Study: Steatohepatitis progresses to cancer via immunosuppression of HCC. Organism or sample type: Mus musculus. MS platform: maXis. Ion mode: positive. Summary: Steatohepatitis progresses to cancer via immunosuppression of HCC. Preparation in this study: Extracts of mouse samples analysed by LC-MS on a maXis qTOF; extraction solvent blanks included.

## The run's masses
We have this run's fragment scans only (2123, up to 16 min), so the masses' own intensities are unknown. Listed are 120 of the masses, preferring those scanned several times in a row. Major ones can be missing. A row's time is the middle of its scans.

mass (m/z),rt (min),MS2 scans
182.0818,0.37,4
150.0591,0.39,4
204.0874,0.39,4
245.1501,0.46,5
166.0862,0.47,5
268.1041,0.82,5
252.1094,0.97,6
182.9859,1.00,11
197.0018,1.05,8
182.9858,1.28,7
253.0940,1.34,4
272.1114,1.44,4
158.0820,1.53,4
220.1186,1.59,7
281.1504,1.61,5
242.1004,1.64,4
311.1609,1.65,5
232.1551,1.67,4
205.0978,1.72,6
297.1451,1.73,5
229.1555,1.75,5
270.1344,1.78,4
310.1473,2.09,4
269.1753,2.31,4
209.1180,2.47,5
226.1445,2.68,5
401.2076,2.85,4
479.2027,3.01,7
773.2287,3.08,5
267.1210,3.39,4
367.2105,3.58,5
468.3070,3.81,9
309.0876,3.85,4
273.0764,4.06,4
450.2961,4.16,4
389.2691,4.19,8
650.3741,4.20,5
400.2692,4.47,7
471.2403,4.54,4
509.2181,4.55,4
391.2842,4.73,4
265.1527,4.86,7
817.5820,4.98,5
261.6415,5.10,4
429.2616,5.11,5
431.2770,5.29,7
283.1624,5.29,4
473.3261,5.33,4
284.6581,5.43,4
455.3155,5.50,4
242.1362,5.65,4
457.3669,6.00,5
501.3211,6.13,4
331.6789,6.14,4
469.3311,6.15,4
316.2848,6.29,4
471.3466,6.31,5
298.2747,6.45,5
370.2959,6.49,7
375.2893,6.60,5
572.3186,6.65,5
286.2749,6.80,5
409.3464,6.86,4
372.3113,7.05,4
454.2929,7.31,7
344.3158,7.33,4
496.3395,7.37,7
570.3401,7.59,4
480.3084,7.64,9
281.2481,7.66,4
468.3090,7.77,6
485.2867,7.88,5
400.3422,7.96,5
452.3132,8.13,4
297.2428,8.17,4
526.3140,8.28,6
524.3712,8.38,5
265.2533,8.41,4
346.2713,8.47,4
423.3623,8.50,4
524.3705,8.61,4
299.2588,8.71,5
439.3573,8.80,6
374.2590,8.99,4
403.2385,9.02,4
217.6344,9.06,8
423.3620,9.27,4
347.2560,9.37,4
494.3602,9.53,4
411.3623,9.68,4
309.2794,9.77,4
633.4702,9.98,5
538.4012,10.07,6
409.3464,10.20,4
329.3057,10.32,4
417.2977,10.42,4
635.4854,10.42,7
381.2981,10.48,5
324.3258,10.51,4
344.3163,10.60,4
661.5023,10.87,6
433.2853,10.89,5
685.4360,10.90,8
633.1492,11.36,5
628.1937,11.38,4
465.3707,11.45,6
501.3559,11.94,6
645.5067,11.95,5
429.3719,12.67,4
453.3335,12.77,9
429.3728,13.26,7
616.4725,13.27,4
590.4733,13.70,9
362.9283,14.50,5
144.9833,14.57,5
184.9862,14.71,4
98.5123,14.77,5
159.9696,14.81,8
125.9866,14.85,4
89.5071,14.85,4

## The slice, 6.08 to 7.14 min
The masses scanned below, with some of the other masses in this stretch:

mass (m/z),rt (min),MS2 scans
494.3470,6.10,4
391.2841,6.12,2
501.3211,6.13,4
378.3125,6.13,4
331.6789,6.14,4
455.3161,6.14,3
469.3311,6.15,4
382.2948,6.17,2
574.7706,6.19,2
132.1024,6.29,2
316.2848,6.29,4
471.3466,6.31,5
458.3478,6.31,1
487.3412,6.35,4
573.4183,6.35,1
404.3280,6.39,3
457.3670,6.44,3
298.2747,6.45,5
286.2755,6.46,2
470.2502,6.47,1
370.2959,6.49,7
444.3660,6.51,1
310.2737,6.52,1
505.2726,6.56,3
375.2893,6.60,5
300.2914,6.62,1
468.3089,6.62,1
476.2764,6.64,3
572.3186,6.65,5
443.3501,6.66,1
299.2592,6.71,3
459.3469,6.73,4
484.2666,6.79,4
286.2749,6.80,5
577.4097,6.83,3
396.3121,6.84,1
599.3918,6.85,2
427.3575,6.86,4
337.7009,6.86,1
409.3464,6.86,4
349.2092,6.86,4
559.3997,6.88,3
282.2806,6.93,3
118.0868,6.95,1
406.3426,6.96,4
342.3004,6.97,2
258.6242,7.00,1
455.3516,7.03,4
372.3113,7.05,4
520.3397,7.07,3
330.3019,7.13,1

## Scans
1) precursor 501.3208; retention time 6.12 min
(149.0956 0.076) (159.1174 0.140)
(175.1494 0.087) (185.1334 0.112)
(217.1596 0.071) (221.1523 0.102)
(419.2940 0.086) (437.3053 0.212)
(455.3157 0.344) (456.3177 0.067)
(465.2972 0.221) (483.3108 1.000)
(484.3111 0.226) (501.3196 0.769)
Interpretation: Assigned ions: 483.3108 C30H43O5+, 455.3157 C29H43O4+, 437.3053 C29H41O3+, 159.1174 C12H15+. The ion is C30H45O6+.

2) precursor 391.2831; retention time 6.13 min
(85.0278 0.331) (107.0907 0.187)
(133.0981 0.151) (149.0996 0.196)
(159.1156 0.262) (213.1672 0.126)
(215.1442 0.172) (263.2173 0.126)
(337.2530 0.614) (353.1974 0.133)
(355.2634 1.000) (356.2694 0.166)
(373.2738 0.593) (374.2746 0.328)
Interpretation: Assigned product ions: 373.2738 C24H37O3+, 355.2634 C24H35O2+, 337.2530 C24H33O+, 215.1442 C15H19O+, 85.0278 C4H5O2+. The ion is C24H39O4+. Class: Steroids and steroid derivatives.

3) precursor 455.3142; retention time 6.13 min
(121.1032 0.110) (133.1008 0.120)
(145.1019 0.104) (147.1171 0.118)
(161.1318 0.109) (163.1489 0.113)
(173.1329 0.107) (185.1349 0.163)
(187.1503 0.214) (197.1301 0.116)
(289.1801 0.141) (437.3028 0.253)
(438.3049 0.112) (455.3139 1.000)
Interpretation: Tentative composition C29H43O4+. A better scan would help confirm this.

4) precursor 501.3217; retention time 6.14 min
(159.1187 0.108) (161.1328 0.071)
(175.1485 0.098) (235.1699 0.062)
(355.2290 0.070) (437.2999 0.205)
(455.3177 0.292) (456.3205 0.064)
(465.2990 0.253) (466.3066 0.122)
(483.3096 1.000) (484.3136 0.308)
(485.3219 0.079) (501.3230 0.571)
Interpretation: Assigned product ions: 483.3096 C30H43O5+, 455.3177 C29H43O4+. The ion is C30H45O6+.

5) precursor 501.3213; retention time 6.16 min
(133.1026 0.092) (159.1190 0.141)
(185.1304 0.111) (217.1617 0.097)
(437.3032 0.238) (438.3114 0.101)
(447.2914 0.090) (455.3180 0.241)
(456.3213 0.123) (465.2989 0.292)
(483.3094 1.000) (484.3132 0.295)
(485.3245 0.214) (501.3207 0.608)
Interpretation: The ion is C30H45O6+.

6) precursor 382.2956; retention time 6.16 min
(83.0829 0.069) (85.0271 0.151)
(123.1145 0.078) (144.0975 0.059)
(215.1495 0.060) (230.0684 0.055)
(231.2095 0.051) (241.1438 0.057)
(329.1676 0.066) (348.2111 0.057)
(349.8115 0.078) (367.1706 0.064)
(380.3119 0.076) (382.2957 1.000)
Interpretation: Assigned product ions: 241.1438 C13H21O4+, 231.2095 C17H27+. Tentative composition C22H40NO4+.

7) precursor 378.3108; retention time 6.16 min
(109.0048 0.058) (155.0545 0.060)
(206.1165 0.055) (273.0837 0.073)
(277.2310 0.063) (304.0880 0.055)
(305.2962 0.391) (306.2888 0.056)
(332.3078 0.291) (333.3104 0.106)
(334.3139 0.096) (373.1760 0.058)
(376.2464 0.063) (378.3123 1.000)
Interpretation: The ion is C22H40N3O2+. A better scan would help confirm this.

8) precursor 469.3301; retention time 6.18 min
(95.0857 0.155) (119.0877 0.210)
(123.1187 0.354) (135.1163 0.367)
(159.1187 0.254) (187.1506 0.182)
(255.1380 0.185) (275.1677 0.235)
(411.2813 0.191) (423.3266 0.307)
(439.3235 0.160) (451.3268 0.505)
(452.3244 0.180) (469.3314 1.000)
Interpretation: Tentative composition C30H45O4+. A better scan would help confirm this.

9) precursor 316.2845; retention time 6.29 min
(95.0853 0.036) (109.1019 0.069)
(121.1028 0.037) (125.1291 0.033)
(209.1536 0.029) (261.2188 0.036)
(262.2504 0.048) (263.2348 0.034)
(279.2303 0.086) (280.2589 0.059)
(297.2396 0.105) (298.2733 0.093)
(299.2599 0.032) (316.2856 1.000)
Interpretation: Assigned product ions: 298.2733 C18H36NO2+, 109.1019 C8H13+, 95.0853 C7H11+. Tentative composition C18H38NO3+.

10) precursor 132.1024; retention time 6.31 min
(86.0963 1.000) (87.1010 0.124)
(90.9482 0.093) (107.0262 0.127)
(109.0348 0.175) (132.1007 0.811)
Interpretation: C6H14NO2+; most likely C6H13NO2 as [M+H]+. No structure assigned.
Chance of each structure for C6H13NO2 [M+H]+: 34% Leucine, CC(C)CC(N)C(=O)O; 4% Isoleucine, CCC(C)C(N)C(=O)O; 62% something else

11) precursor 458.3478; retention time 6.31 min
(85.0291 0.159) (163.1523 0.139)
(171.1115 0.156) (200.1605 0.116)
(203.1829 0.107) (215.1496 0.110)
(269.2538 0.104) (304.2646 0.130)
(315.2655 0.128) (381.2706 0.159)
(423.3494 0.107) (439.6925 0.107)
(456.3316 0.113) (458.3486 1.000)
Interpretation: The ion is C25H48NO6+. A better scan would help confirm this.

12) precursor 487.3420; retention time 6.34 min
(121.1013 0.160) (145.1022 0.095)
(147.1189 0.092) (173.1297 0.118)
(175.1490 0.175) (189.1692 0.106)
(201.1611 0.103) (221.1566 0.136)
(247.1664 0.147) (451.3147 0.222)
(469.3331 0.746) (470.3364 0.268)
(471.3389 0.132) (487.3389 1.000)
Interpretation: Fragment formulas: 469.3331 C30H45O4+, 175.1490 C13H19+, 121.1013 C9H13+. The ion is C30H47O5+.
Chance of each structure for C30H46O5 [M+H]+: 9% Quillaic acid, CC1(C)CCC2(C(=O)O)C(O)CC3(C)C(=CCC4C5(C)CCC(O)C(C)(C=O)C5CCC43C)C2C1; 3% actinidic acid, C=C1CCC2(C(=O)O)CCC3(C)C(=CCC4C5(C)CC(O)C(O)C(C)(CO)C5CCC43C)C2C1C; 88% something else

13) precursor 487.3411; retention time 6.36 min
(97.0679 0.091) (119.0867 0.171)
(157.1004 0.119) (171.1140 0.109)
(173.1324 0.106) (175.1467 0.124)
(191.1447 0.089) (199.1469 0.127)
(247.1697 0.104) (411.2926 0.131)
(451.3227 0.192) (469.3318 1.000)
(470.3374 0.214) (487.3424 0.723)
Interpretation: Fragments: 469.3318 C30H45O4+, 451.3227 C30H43O3+, 119.0867 C9H11+. The ion is C30H47O5+.

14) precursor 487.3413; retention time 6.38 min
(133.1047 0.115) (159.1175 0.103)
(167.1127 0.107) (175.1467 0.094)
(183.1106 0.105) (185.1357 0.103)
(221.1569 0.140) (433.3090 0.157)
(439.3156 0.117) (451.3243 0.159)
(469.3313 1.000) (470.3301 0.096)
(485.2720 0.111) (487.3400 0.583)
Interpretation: Peaks explained: 469.3313 C30H45O4+, 451.3243 C30H43O3+, 433.3090 C30H41O2+. The ion is C30H47O5+.
Chance of each structure for C30H46O5 [M+H]+: 10% Quillaic acid, CC1(C)CCC2(C(=O)O)C(O)CC3(C)C(=CCC4C5(C)CCC(O)C(C)(C=O)C5CCC43C)C2C1; 90% something else

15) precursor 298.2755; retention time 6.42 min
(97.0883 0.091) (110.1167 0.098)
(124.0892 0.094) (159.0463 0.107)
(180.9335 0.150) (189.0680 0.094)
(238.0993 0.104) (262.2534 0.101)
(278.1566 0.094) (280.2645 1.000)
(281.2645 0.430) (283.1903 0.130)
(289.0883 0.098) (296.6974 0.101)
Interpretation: Fragments: 280.2645 C18H34NO+, 262.2534 C18H32N+. The ion is C18H36NO2+.

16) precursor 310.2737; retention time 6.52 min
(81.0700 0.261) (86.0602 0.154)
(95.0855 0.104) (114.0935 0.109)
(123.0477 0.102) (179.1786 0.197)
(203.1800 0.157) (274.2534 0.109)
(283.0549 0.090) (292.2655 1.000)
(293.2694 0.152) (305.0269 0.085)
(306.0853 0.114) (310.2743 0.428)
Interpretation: Assigned ions: 292.2655 C19H34NO+, 179.1786 C13H23+, 81.0700 C6H9+. The ion is C19H36NO2+.

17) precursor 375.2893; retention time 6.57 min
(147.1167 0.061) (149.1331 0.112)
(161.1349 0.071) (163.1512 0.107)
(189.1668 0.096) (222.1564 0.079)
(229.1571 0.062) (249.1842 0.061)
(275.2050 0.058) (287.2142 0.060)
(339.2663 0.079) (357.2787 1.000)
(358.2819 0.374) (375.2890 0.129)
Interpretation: Fragments: 357.2787 C24H37O2+, 339.2663 C24H35O+, 249.1842 C16H25O2+, 149.1331 C11H17+, 147.1167 C11H15+. The ion is C24H39O3+.

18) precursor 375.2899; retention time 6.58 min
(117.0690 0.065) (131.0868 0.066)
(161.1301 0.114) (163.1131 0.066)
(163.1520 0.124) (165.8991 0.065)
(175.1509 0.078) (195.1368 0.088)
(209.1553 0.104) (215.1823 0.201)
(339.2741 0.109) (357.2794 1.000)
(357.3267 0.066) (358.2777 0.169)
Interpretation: Fragments: 357.2794 C24H37O2+, 209.1553 C13H21O2+, 131.0868 C10H11+. The ion is C24H39O3+.

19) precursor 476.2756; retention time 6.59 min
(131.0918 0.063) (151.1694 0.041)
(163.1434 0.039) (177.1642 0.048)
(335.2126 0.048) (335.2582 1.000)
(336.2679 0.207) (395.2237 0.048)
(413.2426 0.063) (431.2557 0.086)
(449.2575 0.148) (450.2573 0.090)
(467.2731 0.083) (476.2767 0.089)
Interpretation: Fragment formulas: 336.2679 C17H39NO3P+, 335.2582 C21H35O3+. lysophosphatidylethanolamine; LPE 18:3; C23H42NO7P; [M+H]+. The chain is known only by its carbons and double bonds.

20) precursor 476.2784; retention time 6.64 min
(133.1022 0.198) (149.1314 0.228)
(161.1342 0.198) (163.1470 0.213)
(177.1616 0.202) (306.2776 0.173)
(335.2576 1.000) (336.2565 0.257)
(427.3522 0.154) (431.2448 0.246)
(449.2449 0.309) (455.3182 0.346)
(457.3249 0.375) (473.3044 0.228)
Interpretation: Fragments: 335.2576 C21H35O3+, 306.2776 C20H36NO+, 133.1022 C10H13+. Level 3: LPE 18:3 | C23H42NO7P | [M+H]+. Double-bond position and branching are not determined.

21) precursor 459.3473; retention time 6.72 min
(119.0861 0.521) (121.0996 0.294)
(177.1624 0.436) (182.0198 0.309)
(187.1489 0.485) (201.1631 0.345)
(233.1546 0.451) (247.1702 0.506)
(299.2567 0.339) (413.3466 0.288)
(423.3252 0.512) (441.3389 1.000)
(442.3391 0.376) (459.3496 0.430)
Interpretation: The ion is C29H47O4+.

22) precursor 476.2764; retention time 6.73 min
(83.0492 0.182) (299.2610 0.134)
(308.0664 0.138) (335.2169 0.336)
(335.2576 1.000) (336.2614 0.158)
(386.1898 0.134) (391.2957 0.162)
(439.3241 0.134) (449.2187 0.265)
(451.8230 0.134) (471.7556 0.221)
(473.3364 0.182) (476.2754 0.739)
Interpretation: Assigned ions: 335.2576 C21H35O3+, 83.0492 C5H7O+. Fragments are those of a lysophosphatidylethanolamine. Mass fits LPE 18:3, C23H42NO7P, as [M+H]+. Double-bond position and branching are not determined.

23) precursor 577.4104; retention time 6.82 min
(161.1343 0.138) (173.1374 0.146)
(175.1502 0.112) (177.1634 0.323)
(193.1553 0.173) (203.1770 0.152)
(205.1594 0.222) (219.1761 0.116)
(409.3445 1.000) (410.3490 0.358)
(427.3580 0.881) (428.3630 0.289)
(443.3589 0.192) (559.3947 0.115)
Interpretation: Fragments: 427.3580 C29H47O2+, 409.3445 C29H45O+, 177.1634 C13H21+. The ion is C34H57O7+.

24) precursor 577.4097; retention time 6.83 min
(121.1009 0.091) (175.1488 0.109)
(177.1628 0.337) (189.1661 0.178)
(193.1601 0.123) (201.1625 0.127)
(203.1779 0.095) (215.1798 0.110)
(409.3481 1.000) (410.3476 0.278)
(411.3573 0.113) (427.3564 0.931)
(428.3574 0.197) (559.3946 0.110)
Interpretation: Peaks explained: 427.3564 C29H47O2+, 409.3481 C29H45O+, 177.1628 C13H21+. The ion is C34H57O7+.

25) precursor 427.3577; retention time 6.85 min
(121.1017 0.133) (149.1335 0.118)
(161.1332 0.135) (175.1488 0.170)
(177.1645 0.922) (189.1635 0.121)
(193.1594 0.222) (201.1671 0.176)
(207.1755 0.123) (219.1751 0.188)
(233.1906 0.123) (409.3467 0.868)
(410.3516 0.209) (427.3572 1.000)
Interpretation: Peaks explained: 409.3467 C29H45O+, 193.1594 C13H21O+, 177.1645 C13H21+. The ion is C29H47O2+.

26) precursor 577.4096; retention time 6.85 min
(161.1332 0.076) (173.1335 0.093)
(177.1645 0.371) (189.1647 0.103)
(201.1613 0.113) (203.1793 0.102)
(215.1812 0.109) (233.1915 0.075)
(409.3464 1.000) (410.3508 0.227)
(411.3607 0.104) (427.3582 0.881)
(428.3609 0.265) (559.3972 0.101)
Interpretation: Fragment formulas: 427.3582 C29H47O2+, 409.3464 C29H45O+. The ion is C34H57O7+.

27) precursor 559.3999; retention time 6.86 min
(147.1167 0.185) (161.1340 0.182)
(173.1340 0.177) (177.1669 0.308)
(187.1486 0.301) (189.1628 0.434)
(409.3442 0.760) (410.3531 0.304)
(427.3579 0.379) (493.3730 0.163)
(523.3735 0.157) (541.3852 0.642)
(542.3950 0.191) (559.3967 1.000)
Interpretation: Fragments: 427.3579 C29H47O2+, 409.3442 C29H45O+, 189.1628 C14H21+. The ion is C34H55O6+.
Chance of each structure for C34H54O6 [M+H]+: 20% CCOC(=O)COC(=O)C12CCC(C)C(C)C1C1=CCC3C4(C)CC(O)C(O)C(C)(C)C4CCC3(C)C1(C)CC2; 9% CCOC(=O)COC(=O)C12CCC(C)(C)CC1C1=CCC3C4(C)CC(O)C(O)C(C)(C)C4CCC3(C)C1(C)CC2; 4% CC(=O)OCCOC(=O)C12CCC(C)(C)CC1C1=CCC3C4(C)CCC(O)C(C)(CO)C4CCC3(C)C1(C)CC2; 67% something else

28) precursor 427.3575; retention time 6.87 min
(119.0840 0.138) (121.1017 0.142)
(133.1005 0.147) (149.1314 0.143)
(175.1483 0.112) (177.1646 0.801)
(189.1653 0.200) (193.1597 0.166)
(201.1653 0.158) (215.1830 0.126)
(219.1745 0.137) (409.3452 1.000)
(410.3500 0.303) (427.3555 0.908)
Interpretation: Peaks explained: 409.3452 C29H45O+, 189.1653 C14H21+, 177.1646 C13H21+. The ion is C29H47O2+.

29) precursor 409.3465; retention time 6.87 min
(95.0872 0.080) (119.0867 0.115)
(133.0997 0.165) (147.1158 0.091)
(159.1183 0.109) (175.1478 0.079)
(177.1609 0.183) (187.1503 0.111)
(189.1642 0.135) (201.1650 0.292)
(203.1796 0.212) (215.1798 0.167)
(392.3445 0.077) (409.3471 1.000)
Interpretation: The ion is C29H45O+.

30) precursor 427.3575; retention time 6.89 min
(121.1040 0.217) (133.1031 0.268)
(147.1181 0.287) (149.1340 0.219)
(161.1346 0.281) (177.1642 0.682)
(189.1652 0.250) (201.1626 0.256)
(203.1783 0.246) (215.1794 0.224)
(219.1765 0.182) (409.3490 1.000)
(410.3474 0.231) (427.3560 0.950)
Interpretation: Fragments: 409.3490 C29H45O+, 177.1642 C13H21+, 147.1181 C11H15+. The ion is C29H47O2+.

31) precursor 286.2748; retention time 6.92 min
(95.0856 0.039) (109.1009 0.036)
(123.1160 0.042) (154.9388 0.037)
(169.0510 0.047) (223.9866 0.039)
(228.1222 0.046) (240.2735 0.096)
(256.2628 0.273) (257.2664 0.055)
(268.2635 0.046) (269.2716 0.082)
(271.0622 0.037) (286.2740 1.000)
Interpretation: Fragment formulas: 268.2635 C17H34NO+, 256.2628 C16H34NO+, 123.1160 C9H15+. C17H36NO2+; most likely C17H35NO2 as [M+H]+. No structure assigned.

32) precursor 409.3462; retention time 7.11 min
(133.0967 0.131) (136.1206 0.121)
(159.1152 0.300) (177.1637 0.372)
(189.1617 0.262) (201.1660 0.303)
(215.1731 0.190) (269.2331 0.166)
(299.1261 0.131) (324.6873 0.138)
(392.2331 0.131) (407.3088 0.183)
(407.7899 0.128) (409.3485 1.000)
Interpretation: Tentative composition C29H45O+. A better scan would help confirm this. Some main peaks are unassigned, so the spectrum may be mixed.

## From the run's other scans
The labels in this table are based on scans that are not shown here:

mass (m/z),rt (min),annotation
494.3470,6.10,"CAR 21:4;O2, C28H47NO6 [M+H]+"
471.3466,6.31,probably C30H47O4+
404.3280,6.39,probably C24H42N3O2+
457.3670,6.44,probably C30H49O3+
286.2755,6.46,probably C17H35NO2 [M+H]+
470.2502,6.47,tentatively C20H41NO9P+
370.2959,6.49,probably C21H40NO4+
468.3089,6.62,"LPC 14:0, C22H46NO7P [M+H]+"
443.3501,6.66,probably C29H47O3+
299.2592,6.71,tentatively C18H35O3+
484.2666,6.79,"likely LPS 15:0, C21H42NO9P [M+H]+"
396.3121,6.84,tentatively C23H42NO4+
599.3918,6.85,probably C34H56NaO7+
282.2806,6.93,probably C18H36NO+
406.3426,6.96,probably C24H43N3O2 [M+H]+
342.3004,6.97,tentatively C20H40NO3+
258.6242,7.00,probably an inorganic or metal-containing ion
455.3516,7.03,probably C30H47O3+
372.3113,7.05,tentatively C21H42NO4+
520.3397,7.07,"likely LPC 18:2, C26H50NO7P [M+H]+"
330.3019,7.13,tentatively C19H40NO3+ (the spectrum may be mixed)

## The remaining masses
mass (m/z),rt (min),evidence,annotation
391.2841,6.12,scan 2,C24H39O4+
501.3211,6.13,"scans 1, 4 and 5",C30H45O6+
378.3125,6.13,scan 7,probably C22H40N3O2+
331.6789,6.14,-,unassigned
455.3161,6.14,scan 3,tentatively C29H43O4+
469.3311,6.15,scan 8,tentatively C30H45O4+
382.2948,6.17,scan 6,tentatively C22H40NO4+
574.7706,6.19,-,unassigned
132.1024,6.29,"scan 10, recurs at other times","probably C6H13NO2 [M+H]+ (perhaps background, or a peak's tail)"
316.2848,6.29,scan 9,tentatively C18H38NO3+
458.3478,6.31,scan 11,probably C25H48NO6+
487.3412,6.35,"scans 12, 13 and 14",C30H47O5+
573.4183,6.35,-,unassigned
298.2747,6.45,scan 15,C18H36NO2+
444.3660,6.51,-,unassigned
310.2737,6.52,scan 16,C19H36NO2+
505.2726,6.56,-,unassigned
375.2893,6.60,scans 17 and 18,C24H39O3+
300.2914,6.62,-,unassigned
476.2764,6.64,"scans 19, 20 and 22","LPE 18:3, C23H42NO7P [M+H]+"
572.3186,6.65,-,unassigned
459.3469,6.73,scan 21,C29H47O4+
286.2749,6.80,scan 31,probably C17H35NO2 [M+H]+
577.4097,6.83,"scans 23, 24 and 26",C34H57O7+
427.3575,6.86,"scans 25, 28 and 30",C29H47O2+
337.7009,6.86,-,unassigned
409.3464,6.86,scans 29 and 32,C29H45O+
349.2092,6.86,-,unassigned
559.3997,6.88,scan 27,C34H55O6+
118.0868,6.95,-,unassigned